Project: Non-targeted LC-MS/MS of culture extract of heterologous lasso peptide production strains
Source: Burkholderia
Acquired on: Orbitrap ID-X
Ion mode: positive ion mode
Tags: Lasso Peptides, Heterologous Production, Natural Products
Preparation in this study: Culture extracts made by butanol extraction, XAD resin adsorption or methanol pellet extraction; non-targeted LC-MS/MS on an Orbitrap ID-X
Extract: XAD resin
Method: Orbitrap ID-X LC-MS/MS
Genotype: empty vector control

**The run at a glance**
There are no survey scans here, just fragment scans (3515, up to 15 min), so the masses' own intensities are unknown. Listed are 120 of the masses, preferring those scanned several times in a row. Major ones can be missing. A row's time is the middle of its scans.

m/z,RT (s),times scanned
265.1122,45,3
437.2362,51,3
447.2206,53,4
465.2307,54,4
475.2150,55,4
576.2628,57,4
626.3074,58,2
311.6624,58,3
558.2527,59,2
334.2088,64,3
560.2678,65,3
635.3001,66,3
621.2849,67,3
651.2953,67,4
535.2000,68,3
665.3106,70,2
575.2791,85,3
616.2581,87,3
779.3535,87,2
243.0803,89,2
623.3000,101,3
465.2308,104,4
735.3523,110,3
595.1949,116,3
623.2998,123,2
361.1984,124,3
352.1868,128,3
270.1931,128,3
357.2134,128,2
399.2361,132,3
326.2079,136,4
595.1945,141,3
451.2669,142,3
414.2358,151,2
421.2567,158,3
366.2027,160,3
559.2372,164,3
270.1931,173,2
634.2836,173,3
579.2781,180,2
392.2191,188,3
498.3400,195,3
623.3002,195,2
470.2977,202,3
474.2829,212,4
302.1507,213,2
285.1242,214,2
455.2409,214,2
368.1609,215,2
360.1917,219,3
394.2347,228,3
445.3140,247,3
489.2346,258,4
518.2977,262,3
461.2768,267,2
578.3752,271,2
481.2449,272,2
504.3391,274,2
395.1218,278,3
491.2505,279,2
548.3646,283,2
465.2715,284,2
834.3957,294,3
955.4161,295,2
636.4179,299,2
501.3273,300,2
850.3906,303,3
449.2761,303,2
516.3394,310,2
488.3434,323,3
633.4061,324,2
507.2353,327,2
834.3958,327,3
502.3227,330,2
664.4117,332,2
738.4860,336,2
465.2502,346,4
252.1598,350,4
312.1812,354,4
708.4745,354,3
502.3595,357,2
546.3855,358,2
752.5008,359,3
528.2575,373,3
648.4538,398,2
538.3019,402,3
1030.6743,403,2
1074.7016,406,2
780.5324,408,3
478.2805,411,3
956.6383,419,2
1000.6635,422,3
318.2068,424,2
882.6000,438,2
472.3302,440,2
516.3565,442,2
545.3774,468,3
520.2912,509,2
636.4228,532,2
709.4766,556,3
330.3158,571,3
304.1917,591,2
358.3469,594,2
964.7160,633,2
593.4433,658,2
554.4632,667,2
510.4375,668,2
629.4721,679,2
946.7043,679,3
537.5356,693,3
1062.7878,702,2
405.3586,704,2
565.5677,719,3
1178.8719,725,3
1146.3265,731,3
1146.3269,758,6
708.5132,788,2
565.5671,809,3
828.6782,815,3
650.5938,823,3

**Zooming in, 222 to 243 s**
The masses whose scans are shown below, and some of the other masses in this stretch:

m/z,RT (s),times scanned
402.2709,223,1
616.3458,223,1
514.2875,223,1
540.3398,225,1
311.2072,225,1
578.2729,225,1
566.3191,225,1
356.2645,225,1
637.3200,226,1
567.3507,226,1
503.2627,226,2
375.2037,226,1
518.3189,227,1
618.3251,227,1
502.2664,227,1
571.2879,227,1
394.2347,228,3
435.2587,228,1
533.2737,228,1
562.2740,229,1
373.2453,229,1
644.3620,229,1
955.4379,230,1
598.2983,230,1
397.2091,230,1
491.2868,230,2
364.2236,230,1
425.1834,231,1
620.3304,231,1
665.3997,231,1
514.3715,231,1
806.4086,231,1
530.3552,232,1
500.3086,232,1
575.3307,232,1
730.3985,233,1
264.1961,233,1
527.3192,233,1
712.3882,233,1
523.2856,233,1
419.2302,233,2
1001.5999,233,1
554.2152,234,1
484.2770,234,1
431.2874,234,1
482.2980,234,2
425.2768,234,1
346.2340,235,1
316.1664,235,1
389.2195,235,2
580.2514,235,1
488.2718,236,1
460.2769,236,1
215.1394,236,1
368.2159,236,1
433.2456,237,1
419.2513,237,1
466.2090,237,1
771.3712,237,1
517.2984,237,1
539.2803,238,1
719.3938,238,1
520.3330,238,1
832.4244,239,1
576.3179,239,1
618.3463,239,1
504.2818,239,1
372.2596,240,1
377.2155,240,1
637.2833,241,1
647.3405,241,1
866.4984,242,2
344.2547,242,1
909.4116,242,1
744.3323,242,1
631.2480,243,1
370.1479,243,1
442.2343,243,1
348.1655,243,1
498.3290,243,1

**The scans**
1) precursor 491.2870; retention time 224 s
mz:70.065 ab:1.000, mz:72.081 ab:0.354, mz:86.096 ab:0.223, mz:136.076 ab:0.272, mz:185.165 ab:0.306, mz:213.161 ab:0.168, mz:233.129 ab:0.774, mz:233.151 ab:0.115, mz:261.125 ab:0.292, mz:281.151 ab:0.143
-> C25H39N4O6+; most likely C25H38N4O6 as [M+H]+. No structure assigned. Estimated probability 0.78.
Annotated peaks: m/z 70.065 C4H8N+ | m/z 72.081 C4H10N+ | m/z 86.096 C5H12N+ | m/z 136.076 C8H10NO+ | m/z 185.165 C10H21N2O+ | m/z 213.161 C11H21N2O2+ | m/z 233.129 C13H17N2O2+

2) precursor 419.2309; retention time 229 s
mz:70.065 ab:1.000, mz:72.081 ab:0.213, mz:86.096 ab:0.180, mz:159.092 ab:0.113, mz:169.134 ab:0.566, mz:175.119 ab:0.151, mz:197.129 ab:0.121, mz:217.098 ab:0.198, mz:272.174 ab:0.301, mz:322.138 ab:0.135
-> C21H31N4O5+; most likely C21H30N4O5 as [M+H]+. No structure assigned. A better scan would help confirm this. Estimated probability 0.78.
Annotated peaks: m/z 70.065 C4H8N+ | m/z 72.081 C4H10N+ | m/z 86.096 C5H12N+ | m/z 159.092 C10H11N2+ | m/z 169.134 C9H17N2O+ | m/z 175.119 C6H15N4O2+ | m/z 197.129 C10H17N2O2+ | m/z 217.098 C12H13N2O2+

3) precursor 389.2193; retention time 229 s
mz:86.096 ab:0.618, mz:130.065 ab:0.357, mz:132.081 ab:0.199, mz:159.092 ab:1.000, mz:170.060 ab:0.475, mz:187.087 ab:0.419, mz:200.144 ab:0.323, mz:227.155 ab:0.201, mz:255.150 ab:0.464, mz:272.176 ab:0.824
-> Tentatively CC(C)CC(NC(=O)C(N)Cc1c[nH]c2ccccc12)C(=O)NC(C)C(=O)O or a related isomer (C20H28N4O4, [M+H]+). Estimated probability 0.52.
Structure candidates for C20H28N4O4 [M+H]+, most likely first: CC(C)CC(NC(=O)C(N)Cc1c[nH]c2ccccc12)C(=O)NC(C)C(=O)O, p=0.32 | CCC(C)C(NC(=O)C(N)Cc1c[nH]c2ccccc12)C(=O)NC(C)C(=O)O, p=0.05 | not listed, p=0.63
Annotated peaks: m/z 86.096 C5H12N+ | m/z 130.065 C9H8N+ | m/z 132.081 C9H10N+ | m/z 159.092 C10H11N2+ | m/z 170.060 C11H8NO+ | m/z 187.087 C11H11N2O+ | m/z 200.144 C14H18N+ | m/z 227.155 C15H19N2+ | m/z 255.150 C16H19N2O+ | m/z 272.176 C16H22N3O+

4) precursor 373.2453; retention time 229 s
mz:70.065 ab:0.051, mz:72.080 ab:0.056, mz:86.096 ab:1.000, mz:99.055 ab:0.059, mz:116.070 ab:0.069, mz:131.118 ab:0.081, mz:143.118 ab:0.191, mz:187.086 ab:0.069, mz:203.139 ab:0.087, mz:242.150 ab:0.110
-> C17H33N4O5+; most likely C17H32N4O5 as [M+H]+. No structure assigned. Estimated probability 0.91.
Annotated peaks: m/z 70.065 C4H8N+ | m/z 72.080 C4H10N+ | m/z 86.096 C5H12N+ | m/z 99.055 C4H7N2O+ | m/z 116.070 C5H10NO2+ | m/z 131.118 C6H15N2O+ | m/z 143.118 C7H15N2O+ | m/z 187.086 C11H11N2O+ | m/z 203.139 C9H19N2O3+ | m/z 242.150 C11H20N3O3+

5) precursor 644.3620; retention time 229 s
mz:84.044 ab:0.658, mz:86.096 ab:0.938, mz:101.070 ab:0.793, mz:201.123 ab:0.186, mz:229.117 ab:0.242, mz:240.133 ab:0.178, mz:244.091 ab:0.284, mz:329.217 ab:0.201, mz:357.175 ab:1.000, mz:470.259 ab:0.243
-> Ion formula probably C28H50N7O10+. Estimated probability 0.54.
Annotated peaks: m/z 84.044 C4H6NO+ | m/z 86.096 C5H12N+ | m/z 101.070 C4H9N2O+ | m/z 201.123 C9H17N2O3+ | m/z 229.117 C8H15N5O3+• | m/z 240.133 C9H16N6O2+• | m/z 244.091 C7H12N6O4+• | m/z 329.217 C13H27N7O3+•

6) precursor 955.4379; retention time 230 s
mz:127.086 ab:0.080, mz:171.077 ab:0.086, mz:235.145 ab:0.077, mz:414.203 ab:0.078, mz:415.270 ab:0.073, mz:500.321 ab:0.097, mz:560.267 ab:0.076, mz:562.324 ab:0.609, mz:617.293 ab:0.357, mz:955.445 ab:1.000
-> Low-mass fragments fit 171.077 C7H11N2O3+, 127.086 C6H11N2O+.

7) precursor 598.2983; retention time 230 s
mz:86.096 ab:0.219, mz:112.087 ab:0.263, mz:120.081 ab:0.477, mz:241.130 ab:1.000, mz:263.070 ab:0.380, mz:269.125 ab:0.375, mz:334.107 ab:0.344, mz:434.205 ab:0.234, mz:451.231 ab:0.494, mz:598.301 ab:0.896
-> Ion formula probably C29H40N7O7+. Estimated probability 0.57.
Annotated peaks: m/z 86.096 C5H12N+ | m/z 112.087 C5H10N3+ | m/z 120.081 C8H10N+ | m/z 241.130 C10H17N4O3+ | m/z 263.070 C17H11O3+ | m/z 269.125 C11H17N4O4+ | m/z 334.107 C20H16NO4+ | m/z 434.205 C20H28N5O6+ | m/z 451.231 C20H31N6O6+ | m/z 598.301 precursor

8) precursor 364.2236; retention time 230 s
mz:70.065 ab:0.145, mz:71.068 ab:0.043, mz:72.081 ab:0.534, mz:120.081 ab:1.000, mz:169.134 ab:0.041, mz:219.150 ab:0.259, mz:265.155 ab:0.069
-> Composition C19H30N3O4+; not identified further. Estimated probability 1.00. Likely class: Polypeptides.
Annotated peaks: m/z 70.065 C4H8N+ | m/z 72.081 C4H10N+ | m/z 120.081 C8H10N+ | m/z 169.134 C9H17N2O+ | m/z 219.150 C13H19N2O+ | m/z 265.155 C14H21N2O3+ loss of C5H9NO

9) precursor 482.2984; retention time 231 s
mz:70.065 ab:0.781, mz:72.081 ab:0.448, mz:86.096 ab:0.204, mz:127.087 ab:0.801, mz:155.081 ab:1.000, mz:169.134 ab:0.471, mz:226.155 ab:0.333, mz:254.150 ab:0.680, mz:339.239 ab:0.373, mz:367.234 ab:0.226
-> C23H40N5O6+; most likely C23H39N5O6 as [M+H]+. No structure assigned. Estimated probability 0.97. Likely class: Polypeptides.
Annotated peaks: m/z 70.065 C4H8N+ | m/z 72.081 C4H10N+ | m/z 86.096 C5H12N+ | m/z 127.087 C6H11N2O+ | m/z 155.081 C7H11N2O2+ | m/z 169.134 C9H17N2O+ | m/z 226.155 C11H20N3O2+ | m/z 254.150 C12H20N3O3+ | m/z 339.239 C17H31N4O3+ | m/z 367.234 C18H31N4O4+

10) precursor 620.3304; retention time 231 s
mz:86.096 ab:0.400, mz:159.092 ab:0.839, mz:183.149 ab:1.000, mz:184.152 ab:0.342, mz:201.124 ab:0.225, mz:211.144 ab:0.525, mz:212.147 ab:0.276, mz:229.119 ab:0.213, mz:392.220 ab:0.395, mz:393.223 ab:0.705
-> Tentatively CC(C)CC(NC(=O)C(CC(=O)O)NC(=O)C(CC(C)C)NC(=O)C1CCCN1C(=O)C(N)Cc1ccc(O)cc1)C(=O)O or a related isomer (C30H45N5O9, [M+H]+). Estimated probability 0.51.
Annotated peaks: m/z 86.096 C5H12N+ | m/z 159.092 C10H11N2+ | m/z 183.149 C10H19N2O+ | m/z 201.124 C9H17N2O3+ | m/z 211.144 C11H19N2O2+ | m/z 229.119 C10H17N2O4+

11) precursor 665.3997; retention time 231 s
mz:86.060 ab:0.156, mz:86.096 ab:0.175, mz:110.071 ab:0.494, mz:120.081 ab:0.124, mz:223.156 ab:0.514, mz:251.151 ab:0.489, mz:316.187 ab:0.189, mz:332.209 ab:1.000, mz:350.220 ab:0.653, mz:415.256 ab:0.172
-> Ion formula probably C31H53N8O8+. Estimated probability 0.57.
Annotated peaks: m/z 86.060 C4H8NO+ | m/z 86.096 C5H12N+ | m/z 110.071 C5H8N3+ | m/z 120.081 C8H10N+ | m/z 223.156 C11H19N4O+ | m/z 251.151 C12H19N4O2+ | m/z 316.187 C14H26N3O5+ | m/z 332.209 C17H26N5O2+ | m/z 350.220 C17H28N5O3+

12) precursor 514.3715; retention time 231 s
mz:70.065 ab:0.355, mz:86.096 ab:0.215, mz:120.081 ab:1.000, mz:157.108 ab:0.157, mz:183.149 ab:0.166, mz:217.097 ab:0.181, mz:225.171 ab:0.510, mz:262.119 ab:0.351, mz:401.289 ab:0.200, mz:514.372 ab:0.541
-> Low-mass fragments fit 157.108 C6H13N4O+, 120.081 C8H10N+, 86.096 C5H12N+, 70.065 C4H8N+. Often a marker: 120.081 (phenylalanine immonium), 86.096 (leucine or isoleucine immonium), 70.065 (proline immonium); isomers are possible.

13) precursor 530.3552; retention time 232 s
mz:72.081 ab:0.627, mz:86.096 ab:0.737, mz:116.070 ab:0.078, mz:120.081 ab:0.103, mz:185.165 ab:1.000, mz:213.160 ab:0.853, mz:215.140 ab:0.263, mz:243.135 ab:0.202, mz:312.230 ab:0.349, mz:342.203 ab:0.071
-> Ion formula probably C25H48N5O7+. Estimated probability 0.58.
Annotated peaks: m/z 72.081 C4H10N+ | m/z 86.096 C5H12N+ | m/z 116.070 C5H10NO2+ | m/z 120.081 C8H10N+ | m/z 185.165 C10H21N2O+ | m/z 213.160 C11H21N2O2+ | m/z 215.140 C10H19N2O3+ | m/z 342.203 C16H28N3O5+

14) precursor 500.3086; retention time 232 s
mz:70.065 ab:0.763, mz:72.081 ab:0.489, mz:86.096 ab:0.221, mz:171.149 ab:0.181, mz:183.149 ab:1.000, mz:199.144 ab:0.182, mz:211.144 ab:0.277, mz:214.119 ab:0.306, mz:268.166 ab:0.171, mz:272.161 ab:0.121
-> Composition C23H42N5O7+; not identified further. Estimated probability 0.90.
Annotated peaks: m/z 70.065 C4H8N+ | m/z 72.081 C4H10N+ | m/z 86.096 C5H12N+ | m/z 171.149 C9H19N2O+ | m/z 183.149 C10H19N2O+ | m/z 199.144 C10H19N2O2+ | m/z 211.144 C11H19N2O2+ | m/z 214.119 C9H16N3O3+ | m/z 268.166 C13H22N3O3+ | m/z 272.161 C12H22N3O4+

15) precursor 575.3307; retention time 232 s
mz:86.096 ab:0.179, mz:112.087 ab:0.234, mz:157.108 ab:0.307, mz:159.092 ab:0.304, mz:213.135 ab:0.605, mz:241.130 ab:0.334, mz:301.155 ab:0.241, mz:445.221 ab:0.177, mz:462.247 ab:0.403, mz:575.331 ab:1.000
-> Ion formula probably C27H43N8O6+. Estimated probability 0.75. Likely class: Polypeptides.
Annotated peaks: m/z 86.096 C5H12N+ | m/z 112.087 C5H10N3+ | m/z 157.108 C6H13N4O+ | m/z 159.092 C10H11N2+ | m/z 213.135 C9H17N4O2+ | m/z 241.130 C10H17N4O3+ | m/z 301.155 C17H21N2O3+ | m/z 462.247 C21H32N7O5+ | m/z 575.331 precursor

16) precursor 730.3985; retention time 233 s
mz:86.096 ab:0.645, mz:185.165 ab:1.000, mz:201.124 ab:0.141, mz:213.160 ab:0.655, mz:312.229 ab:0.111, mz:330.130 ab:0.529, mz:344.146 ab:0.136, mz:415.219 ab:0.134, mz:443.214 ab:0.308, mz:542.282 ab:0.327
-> Ion formula probably C32H56N7O12+. Another ion of the same compound would help confirm this. Estimated probability 0.51.
Annotated peaks: m/z 86.096 C5H12N+ | m/z 185.165 C10H21N2O+ | m/z 201.124 C9H17N2O3+ | m/z 213.160 C11H21N2O2+ | m/z 312.229 C16H30N3O3+ | m/z 330.130 C13H20N3O7+ | m/z 415.219 C18H31N4O7+ | m/z 542.282 C24H40N5O9+

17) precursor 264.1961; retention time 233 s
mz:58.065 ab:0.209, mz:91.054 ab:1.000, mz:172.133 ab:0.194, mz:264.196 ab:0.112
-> C16H26NO2+; most likely C16H26NO2 as [M]+. No structure assigned. Estimated probability 0.91. Likely class: Benzene and substituted derivatives.
Structure candidates for C16H26NO2 [M]+, most likely first: C[N+](C)(CCCCCCC(=O)O)Cc1ccccc1 (in silico), p=0.18 | not listed, p=0.82
Annotated peaks: m/z 58.065 C3H8N+ | m/z 91.054 C7H7+ | m/z 172.133 C9H18NO2+ loss of C7H8 | m/z 264.196 precursor

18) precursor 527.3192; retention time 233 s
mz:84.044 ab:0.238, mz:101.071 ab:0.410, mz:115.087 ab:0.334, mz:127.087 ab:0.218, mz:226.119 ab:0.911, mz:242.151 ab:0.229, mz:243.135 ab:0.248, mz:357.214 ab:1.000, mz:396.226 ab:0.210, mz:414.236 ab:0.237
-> C24H43N6O7+; most likely C24H42N6O7 as [M+H]+. No structure assigned. Estimated probability 1.00. Likely class: Polypeptides.
Annotated peaks: m/z 84.044 C4H6NO+ | m/z 101.071 C4H9N2O+ | m/z 115.087 C5H11N2O+ | m/z 127.087 C6H11N2O+ | m/z 226.119 C10H16N3O3+ | m/z 242.151 C11H20N3O3+ | m/z 357.214 C16H29N4O5+

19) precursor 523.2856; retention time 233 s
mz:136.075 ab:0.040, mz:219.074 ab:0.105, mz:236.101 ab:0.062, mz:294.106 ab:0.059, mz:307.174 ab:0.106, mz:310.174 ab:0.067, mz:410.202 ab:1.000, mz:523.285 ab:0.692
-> Ion formula probably C22H40N6NaO7+. Estimated probability 0.68.
Annotated peaks: m/z 136.075 C8H10NO+ | m/z 219.074 C9H12N2NaO3+ | m/z 236.101 C9H15N3NaO3+ | m/z 294.106 C11H17N3NaO5+ | m/z 310.174 C13H25N3NaO4+ | m/z 410.202 C16H29N5NaO6+ | m/z 523.285 precursor

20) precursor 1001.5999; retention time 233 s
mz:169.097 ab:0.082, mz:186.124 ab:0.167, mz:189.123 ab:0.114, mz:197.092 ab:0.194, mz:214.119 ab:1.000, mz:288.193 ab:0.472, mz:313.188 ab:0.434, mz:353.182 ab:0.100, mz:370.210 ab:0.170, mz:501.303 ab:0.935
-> The ion at 501.303 would be the monomer if this is a proton-bound dimer. Low-mass fragments fit 169.097 C8H13N2O2+.

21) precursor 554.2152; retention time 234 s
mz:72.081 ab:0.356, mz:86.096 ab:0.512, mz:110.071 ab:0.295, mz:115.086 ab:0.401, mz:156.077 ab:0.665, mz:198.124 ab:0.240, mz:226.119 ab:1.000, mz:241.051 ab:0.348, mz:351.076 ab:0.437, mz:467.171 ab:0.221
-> Low-mass fragments fit 156.077 C6H10N3O2+, 115.086 C5H11N2O+, 110.071 C5H8N3+, 86.096 C5H12N+, 72.081 C4H10N+. Often a marker: 110.071 (histidine immonium), 86.096 (leucine or isoleucine immonium); isomers are possible.

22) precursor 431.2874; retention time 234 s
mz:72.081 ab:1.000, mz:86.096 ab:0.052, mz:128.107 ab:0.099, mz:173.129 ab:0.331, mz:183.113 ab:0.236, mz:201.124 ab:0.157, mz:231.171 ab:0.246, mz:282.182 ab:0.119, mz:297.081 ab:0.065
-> C20H39N4O6+; most likely C20H38N4O6 as [M+H]+. No structure assigned. Estimated probability 0.94.
Annotated peaks: m/z 72.081 C4H10N+ | m/z 86.096 C5H12N+ | m/z 128.107 C7H14NO+ | m/z 173.129 C8H17N2O2+ | m/z 183.113 C9H15N2O2+ | m/z 201.124 C9H17N2O3+ | m/z 231.171 C11H23N2O3+ | m/z 282.182 C14H24N3O3+

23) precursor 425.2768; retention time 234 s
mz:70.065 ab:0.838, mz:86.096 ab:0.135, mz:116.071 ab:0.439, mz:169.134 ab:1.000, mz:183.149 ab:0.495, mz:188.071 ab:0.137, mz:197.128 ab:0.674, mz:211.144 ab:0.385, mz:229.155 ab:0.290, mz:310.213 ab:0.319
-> C21H37N4O5+; most likely C21H36N4O5 as [M+H]+. No structure assigned. Estimated probability 0.97.
Structure candidates for C21H36N4O5 [M+H]+, most likely first: CC(C)CC(N)C(=O)N1CCCC1C(=O)NC(C(=O)N1CCCC1C(=O)O)C(C)C (in silico), p=0.11 | CCC(C)C(N)C(=O)N1CCCC1C(=O)NC(C(=O)N1CCCC1C(=O)O)C(C)C (in silico), p=0.03 | not listed, p=0.86
Annotated peaks: m/z 70.065 C4H8N+ | m/z 86.096 C5H12N+ | m/z 116.071 C5H10NO2+ | m/z 169.134 C9H17N2O+ | m/z 183.149 C10H19N2O+ | m/z 188.071 C11H10NO2+ | m/z 197.128 C10H17N2O2+ | m/z 211.144 C11H19N2O2+ | m/z 229.155 C11H21N2O3+ | m/z 310.213 C16H28N3O3+

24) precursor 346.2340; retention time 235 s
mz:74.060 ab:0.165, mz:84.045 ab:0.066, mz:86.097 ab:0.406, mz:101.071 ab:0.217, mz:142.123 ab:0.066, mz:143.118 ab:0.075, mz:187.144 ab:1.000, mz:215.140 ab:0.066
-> Tentatively Thr-Ile-Leu, CCC(C)C(NC(=O)C(N)C(C)O)C(=O)NC(CC(C)C)C(=O)O or a related isomer (C16H31N3O5, [M+H]+). Estimated probability 0.51. Likely class: Polypeptides.
Structure candidates for C16H31N3O5 [M+H]+, most likely first: Thr-Ile-Leu, CCC(C)C(NC(=O)C(N)C(C)O)C(=O)NC(CC(C)C)C(=O)O, p=0.09 | Thr-Ile-Ile, CCC(C)C(NC(=O)C(NC(=O)C(N)C(C)O)C(C)CC)C(=O)O, p=0.05 | Thr-Leu-Leu, CC(C)CC(NC(=O)C(CC(C)C)NC(=O)C(N)C(C)O)C(=O)O, p=0.05 | Thr-Leu-Ile, CCC(C)C(NC(=O)C(CC(C)C)NC(=O)C(N)C(C)O)C(=O)O, p=0.04 | not listed, p=0.77
Annotated peaks: m/z 74.060 C3H8NO+ | m/z 84.045 C4H6NO+ | m/z 86.097 C5H12N+ | m/z 101.071 C4H9N2O+ | m/z 142.123 C8H16NO+ | m/z 143.118 C7H15N2O+ | m/z 187.144 C9H19N2O2+ | m/z 215.140 C10H19N2O3+

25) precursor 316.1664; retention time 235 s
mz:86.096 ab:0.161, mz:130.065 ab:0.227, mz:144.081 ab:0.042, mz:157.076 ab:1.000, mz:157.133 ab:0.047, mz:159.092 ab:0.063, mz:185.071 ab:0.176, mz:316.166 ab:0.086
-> Composition C17H22N3O3+; not identified further. Estimated probability 1.00. Likely class: Carboxylic acids and derivatives.
Annotated peaks: m/z 86.096 C5H12N+ | m/z 130.065 C9H8N+ | m/z 144.081 C10H10N+ | m/z 157.076 C10H9N2+ | m/z 157.133 C8H17N2O+ | m/z 159.092 C10H11N2+ | m/z 185.071 C11H9N2O+ | m/z 316.166 precursor

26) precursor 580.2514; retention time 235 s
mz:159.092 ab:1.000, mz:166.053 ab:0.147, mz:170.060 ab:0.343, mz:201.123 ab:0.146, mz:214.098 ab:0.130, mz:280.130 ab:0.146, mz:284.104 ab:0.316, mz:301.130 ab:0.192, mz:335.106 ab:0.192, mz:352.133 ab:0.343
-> Low-mass fragments fit 159.092 C10H11N2+. Often a marker: 159.092 (tryptophan immonium); isomers are possible.

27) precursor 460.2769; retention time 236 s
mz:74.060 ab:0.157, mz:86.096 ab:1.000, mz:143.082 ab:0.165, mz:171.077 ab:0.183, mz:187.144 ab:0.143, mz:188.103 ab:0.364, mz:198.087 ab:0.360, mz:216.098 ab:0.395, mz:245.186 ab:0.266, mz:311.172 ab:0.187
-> C20H38N5O7+; most likely C20H37N5O7 as [M+H]+. No structure assigned. Estimated probability 0.99.
Annotated peaks: m/z 74.060 C3H8NO+ | m/z 86.096 C5H12N+ | m/z 143.082 C6H11N2O2+ | m/z 171.077 C7H11N2O3+ | m/z 187.144 C9H19N2O2+ | m/z 188.103 C7H14N3O3+ | m/z 198.087 C8H12N3O3+ | m/z 216.098 C8H14N3O4+ | m/z 245.186 C12H25N2O3+ | m/z 311.172 C14H23N4O4+

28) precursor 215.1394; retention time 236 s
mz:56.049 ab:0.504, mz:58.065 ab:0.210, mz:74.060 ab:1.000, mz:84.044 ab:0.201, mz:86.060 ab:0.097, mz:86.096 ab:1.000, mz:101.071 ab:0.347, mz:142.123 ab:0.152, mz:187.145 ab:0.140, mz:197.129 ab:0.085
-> Composition C10H19N2O3+; not identified further. May be an in-source fragment. Estimated probability 0.96.
Annotated peaks: m/z 56.049 C3H6N+ | m/z 58.065 C3H8N+ | m/z 74.060 C3H8NO+ | m/z 84.044 C4H6NO+ | m/z 86.060 C4H8NO+ | m/z 86.096 C5H12N+ | m/z 101.071 C4H9N2O+ | m/z 142.123 C8H16NO+ loss of C2H3NO2 | m/z 187.145 C9H19N2O2+ loss of CO | m/z 197.129 C10H17N2O2+ loss of H2O

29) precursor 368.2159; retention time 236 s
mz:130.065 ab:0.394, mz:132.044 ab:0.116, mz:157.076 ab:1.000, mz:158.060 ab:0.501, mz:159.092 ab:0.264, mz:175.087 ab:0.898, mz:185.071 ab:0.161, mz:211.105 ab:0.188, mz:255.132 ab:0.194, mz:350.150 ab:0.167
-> Appears at about the same time as scan 24, and the two masses fit one molecule, C16H31N3O5, as [M+H]+ there and [M+Na]+ here. That would make the ion C16H31N3NaO5+.
Annotated peaks: m/z 130.065 C9H8N+ | m/z 132.044 C8H6NO+ | m/z 157.076 C10H9N2+ | m/z 158.060 C10H8NO+ | m/z 159.092 C10H11N2+ | m/z 175.087 C10H11N2O+ | m/z 185.071 C11H9N2O+ | m/z 211.105 C8H16N2NaO3+ | m/z 255.132 C10H20N2NaO4+

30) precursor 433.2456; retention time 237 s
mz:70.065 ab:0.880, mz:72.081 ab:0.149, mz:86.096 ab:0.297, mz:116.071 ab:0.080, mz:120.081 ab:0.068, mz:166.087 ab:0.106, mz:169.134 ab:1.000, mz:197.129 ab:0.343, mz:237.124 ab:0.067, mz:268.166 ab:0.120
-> C22H33N4O5+; most likely C22H32N4O5 as [M+H]+. No structure assigned. Estimated probability 0.81.
Structure candidates for C22H32N4O5 [M+H]+, most likely first: CC(NC(=O)C(NC(=O)C1CCCN1)C(C)C)C(=O)NC(Cc1ccccc1)C(=O)O (in silico), p=0.05 | COC(=O)CNC(=O)C(Cc1ccccc1)NC(=O)C(NC(=O)C1CCCN1)C(C)C (in silico), p=0.03 | CC(NC(=O)C(Cc1ccccc1)NC(=O)C(NC(=O)C1CCCN1)C(C)C)C(=O)O (in silico), p=0.03 | not listed, p=0.89
Annotated peaks: m/z 70.065 C4H8N+ | m/z 72.081 C4H10N+ | m/z 86.096 C5H12N+ | m/z 116.071 C5H10NO2+ | m/z 120.081 C8H10N+ | m/z 166.087 C9H12NO2+ | m/z 169.134 C9H17N2O+ | m/z 197.129 C10H17N2O2+ | m/z 237.124 C12H17N2O3+ | m/z 268.166 C13H22N3O3+

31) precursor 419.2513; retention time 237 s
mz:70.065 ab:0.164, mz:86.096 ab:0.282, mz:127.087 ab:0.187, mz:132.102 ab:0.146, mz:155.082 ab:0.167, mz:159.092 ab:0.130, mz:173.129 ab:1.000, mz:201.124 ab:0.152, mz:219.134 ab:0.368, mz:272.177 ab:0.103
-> C18H35N4O7+; most likely C18H34N4O7 as [M+H]+. No structure assigned. Estimated probability 0.90.
Structure candidates for C18H34N4O7 [M+H]+, most likely first: CC(C)CC(NC(=O)C(CO)NC(=O)C(CC(C)C)NC(=O)C(N)CO)C(=O)O (in silico), p=0.04 | CCC(C)C(NC(=O)C(N)CO)C(=O)NC(CO)C(=O)NC(CC(C)C)C(=O)O (in silico), p=0.03 | CCC(C)C(NC(=O)C(CO)NC(=O)C(NC(=O)C(N)CO)C(C)CC)C(=O)O (in silico), p=0.03 | not listed, p=0.90
Annotated peaks: m/z 70.065 C4H8N+ | m/z 86.096 C5H12N+ | m/z 127.087 C6H11N2O+ | m/z 132.102 C6H14NO2+ | m/z 155.082 C7H11N2O2+ | m/z 159.092 C10H11N2+ | m/z 173.129 C8H17N2O2+ | m/z 201.124 C9H17N2O3+ | m/z 219.134 C9H19N2O4+ | m/z 272.177 C16H22N3O+

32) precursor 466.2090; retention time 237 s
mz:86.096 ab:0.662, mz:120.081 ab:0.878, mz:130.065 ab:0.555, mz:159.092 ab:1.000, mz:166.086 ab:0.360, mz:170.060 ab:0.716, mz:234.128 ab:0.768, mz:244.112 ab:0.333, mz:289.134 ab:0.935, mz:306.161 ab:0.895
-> [M+H]+ of C24H27N5O5; probably NC(=O)CC(NC(=O)C(Cc1ccccc1)NC(=O)C(N)Cc1c[nH]c2ccccc12)C(=O)O or a near isomer. Estimated probability 0.73. Likely class: Polypeptides.
Annotated peaks: m/z 86.096 C5H12N+ | m/z 120.081 C8H10N+ | m/z 130.065 C9H8N+ | m/z 159.092 C10H11N2+ | m/z 166.086 C9H12NO2+ | m/z 170.060 C11H8NO+ | m/z 234.128 C17H16N+ | m/z 244.112 C18H14N+ | m/z 289.134 C19H17N2O+ | m/z 306.161 C19H20N3O+

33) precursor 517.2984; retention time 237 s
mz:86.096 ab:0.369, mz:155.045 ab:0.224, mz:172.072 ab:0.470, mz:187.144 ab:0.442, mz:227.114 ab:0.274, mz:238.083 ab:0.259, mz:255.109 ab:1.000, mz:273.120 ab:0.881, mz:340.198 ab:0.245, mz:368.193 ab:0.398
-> C22H41N6O8+; most likely C22H40N6O8 as [M+H]+. No structure assigned. Estimated probability 0.99.
Annotated peaks: m/z 86.096 C5H12N+ | m/z 155.045 C6H7N2O3+ | m/z 172.072 C6H10N3O3+ | m/z 187.144 C9H19N2O2+ | m/z 227.114 C9H15N4O3+ | m/z 238.083 C10H12N3O4+ | m/z 255.109 C10H15N4O4+ | m/z 273.120 C10H17N4O5+ | m/z 368.193 C16H26N5O5+

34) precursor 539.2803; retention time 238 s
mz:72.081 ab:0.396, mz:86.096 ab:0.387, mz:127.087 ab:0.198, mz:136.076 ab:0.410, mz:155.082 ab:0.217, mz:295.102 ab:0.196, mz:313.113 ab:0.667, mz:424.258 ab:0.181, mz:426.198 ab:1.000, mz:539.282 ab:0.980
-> Elutes with scan 33, and the two masses fit one molecule, C22H40N6O8, as [M+H]+ there and [M+Na]+ here. So this ion is probably C22H40N6NaO8+.
Annotated peaks: m/z 72.081 C4H10N+ | m/z 86.096 C5H12N+ | m/z 127.087 C6H11N2O+ | m/z 136.076 C8H10NO+ | m/z 155.082 C7H11N2O2+ | m/z 295.102 C10H16N4NaO5+ | m/z 426.198 C18H28N5O7+ | m/z 539.282 precursor

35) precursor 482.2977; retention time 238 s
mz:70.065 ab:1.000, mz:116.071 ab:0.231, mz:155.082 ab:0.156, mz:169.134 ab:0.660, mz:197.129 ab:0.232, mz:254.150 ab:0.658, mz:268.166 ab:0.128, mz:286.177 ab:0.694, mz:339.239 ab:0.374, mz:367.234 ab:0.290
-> C23H40N5O6+; most likely C23H39N5O6 as [M+H]+. No structure assigned. Estimated probability 0.96. Likely class: Polypeptides.
Annotated peaks: m/z 70.065 C4H8N+ | m/z 116.071 C5H10NO2+ | m/z 155.082 C7H11N2O2+ | m/z 169.134 C9H17N2O+ | m/z 197.129 C10H17N2O2+ | m/z 254.150 C12H20N3O3+ | m/z 268.166 C13H22N3O3+ | m/z 286.177 C13H24N3O4+ | m/z 339.239 C17H31N4O3+ | m/z 367.234 C18H31N4O4+

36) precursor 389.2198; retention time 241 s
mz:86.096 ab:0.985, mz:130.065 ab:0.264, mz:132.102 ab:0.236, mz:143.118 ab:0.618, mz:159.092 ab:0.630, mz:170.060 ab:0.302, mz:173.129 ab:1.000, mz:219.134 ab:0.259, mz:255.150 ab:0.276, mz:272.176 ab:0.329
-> Tentatively CCC(C)C(NC(=O)C(N)Cc1c[nH]c2ccccc12)C(=O)NC(C)C(=O)O or a related isomer (C20H28N4O4, [M+H]+). Estimated probability 0.51.
Annotated peaks: m/z 86.096 C5H12N+ | m/z 130.065 C9H8N+ | m/z 132.102 C6H14NO2+ | m/z 143.118 C7H15N2O+ | m/z 159.092 C10H11N2+ | m/z 170.060 C11H8NO+ | m/z 173.129 C8H17N2O2+ | m/z 219.134 C9H19N2O4+ | m/z 255.150 C16H19N2O+ | m/z 272.176 C16H22N3O+

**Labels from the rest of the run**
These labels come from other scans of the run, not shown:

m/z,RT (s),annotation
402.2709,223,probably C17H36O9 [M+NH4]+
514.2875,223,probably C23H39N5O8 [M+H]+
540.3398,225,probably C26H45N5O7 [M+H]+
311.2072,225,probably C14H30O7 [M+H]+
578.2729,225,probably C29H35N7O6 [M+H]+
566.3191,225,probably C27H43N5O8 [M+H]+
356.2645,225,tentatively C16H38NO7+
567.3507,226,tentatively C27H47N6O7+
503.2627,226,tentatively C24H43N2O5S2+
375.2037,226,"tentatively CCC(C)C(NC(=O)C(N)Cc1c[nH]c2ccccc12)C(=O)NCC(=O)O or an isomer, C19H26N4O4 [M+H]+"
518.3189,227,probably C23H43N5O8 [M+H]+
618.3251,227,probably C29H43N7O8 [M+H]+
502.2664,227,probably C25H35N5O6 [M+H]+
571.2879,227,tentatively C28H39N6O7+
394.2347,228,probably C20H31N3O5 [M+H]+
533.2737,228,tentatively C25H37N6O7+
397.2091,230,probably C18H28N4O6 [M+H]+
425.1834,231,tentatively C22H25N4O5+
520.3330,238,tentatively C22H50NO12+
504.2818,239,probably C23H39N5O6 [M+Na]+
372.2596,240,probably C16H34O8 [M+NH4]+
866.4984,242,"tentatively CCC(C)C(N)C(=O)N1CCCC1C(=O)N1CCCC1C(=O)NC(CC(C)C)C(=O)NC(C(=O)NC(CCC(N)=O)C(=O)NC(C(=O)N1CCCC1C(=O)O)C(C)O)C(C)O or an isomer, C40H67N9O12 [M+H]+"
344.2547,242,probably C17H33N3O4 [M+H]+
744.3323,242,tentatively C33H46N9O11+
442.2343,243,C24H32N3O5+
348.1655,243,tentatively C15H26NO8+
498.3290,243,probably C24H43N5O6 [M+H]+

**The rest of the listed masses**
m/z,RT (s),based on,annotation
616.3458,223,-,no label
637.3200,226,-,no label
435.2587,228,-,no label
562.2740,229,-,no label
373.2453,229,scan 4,probably C17H32N4O5 [M+H]+
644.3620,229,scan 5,tentatively C28H50N7O10+
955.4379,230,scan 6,no label
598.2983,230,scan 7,tentatively C29H40N7O7+
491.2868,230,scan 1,probably C25H38N4O6 [M+H]+
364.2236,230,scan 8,C19H30N3O4+
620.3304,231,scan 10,"tentatively CC(C)CC(NC(=O)C(CC(=O)O)NC(=O)C(CC(C)C)NC(=O)C1CCCN1C(=O)C(N)Cc1ccc(O)cc1)C(=O)O or an isomer, C30H45N5O9 [M+H]+"
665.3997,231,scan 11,tentatively C31H53N8O8+
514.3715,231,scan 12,no label
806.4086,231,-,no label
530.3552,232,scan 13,tentatively C25H48N5O7+
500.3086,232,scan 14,C23H42N5O7+
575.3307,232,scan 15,tentatively C27H43N8O6+
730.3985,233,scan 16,tentatively C32H56N7O12+
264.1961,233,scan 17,probably C16H26NO2 [M]+
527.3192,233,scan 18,probably C24H42N6O7 [M+H]+
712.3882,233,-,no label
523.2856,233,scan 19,tentatively C22H40N6NaO7+
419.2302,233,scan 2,probably C21H30N4O5 [M+H]+
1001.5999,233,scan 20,no label
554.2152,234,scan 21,no label
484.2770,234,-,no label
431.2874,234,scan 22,probably C20H38N4O6 [M+H]+
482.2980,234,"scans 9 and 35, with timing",probably [M+H]+ of the molecule that gives 504.2818 (C23H39N5O6)
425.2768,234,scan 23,probably C21H36N4O5 [M+H]+
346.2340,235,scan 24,"tentatively Thr-Ile-Leu or an isomer, C16H31N3O5 [M+H]+"
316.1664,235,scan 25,C17H22N3O3+
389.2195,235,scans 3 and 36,"tentatively CC(C)CC(NC(=O)C(N)Cc1c[nH]c2ccccc12)C(=O)NC(C)C(=O)O or an isomer, C20H28N4O4 [M+H]+"
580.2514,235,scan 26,no label
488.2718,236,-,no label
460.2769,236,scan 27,probably C20H37N5O7 [M+H]+
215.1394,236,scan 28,C10H19N2O3+
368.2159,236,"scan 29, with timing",probably [M+Na]+ of the molecule that gives 346.2340 (tentatively Thr-Ile-Leu or an isomer)
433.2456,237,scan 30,probably C22H32N4O5 [M+H]+
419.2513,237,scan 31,probably C18H34N4O7 [M+H]+
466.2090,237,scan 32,"likely NC(=O)CC(NC(=O)C(Cc1ccccc1)NC(=O)C(N)Cc1c[nH]c2ccccc12)C(=O)O or an isomer, C24H27N5O5 [M+H]+"
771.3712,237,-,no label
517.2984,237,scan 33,probably C22H40N6O8 [M+H]+
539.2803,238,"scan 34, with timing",probably [M+Na]+ of the molecule that gives 517.2984 (C22H40N6O8)
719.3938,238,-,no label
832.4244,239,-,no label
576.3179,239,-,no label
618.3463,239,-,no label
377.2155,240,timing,probably [M+Na]+ of the molecule that gives 372.2596 (C16H34O8)
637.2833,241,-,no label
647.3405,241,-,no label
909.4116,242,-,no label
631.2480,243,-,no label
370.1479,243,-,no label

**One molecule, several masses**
- At 235 s, 2 masses probably come from one molecule, tentatively Thr-Ile-Leu or an isomer (C16H31N3O5): 346.2340 [M+H]+ and 368.2159 [M+Na]+.
- At 237 s, 2 masses probably come from one molecule, C22H40N6O8: 517.2984 [M+H]+ and 539.2803 [M+Na]+.
- At 239 s, 2 masses probably come from one molecule, C23H39N5O6: 504.2818 [M+Na]+ and 482.2980 [M+H]+.
- At 240 s, 2 masses probably come from one molecule, C16H34O8: 372.2596 [M+NH4]+ and 377.2155 [M+Na]+.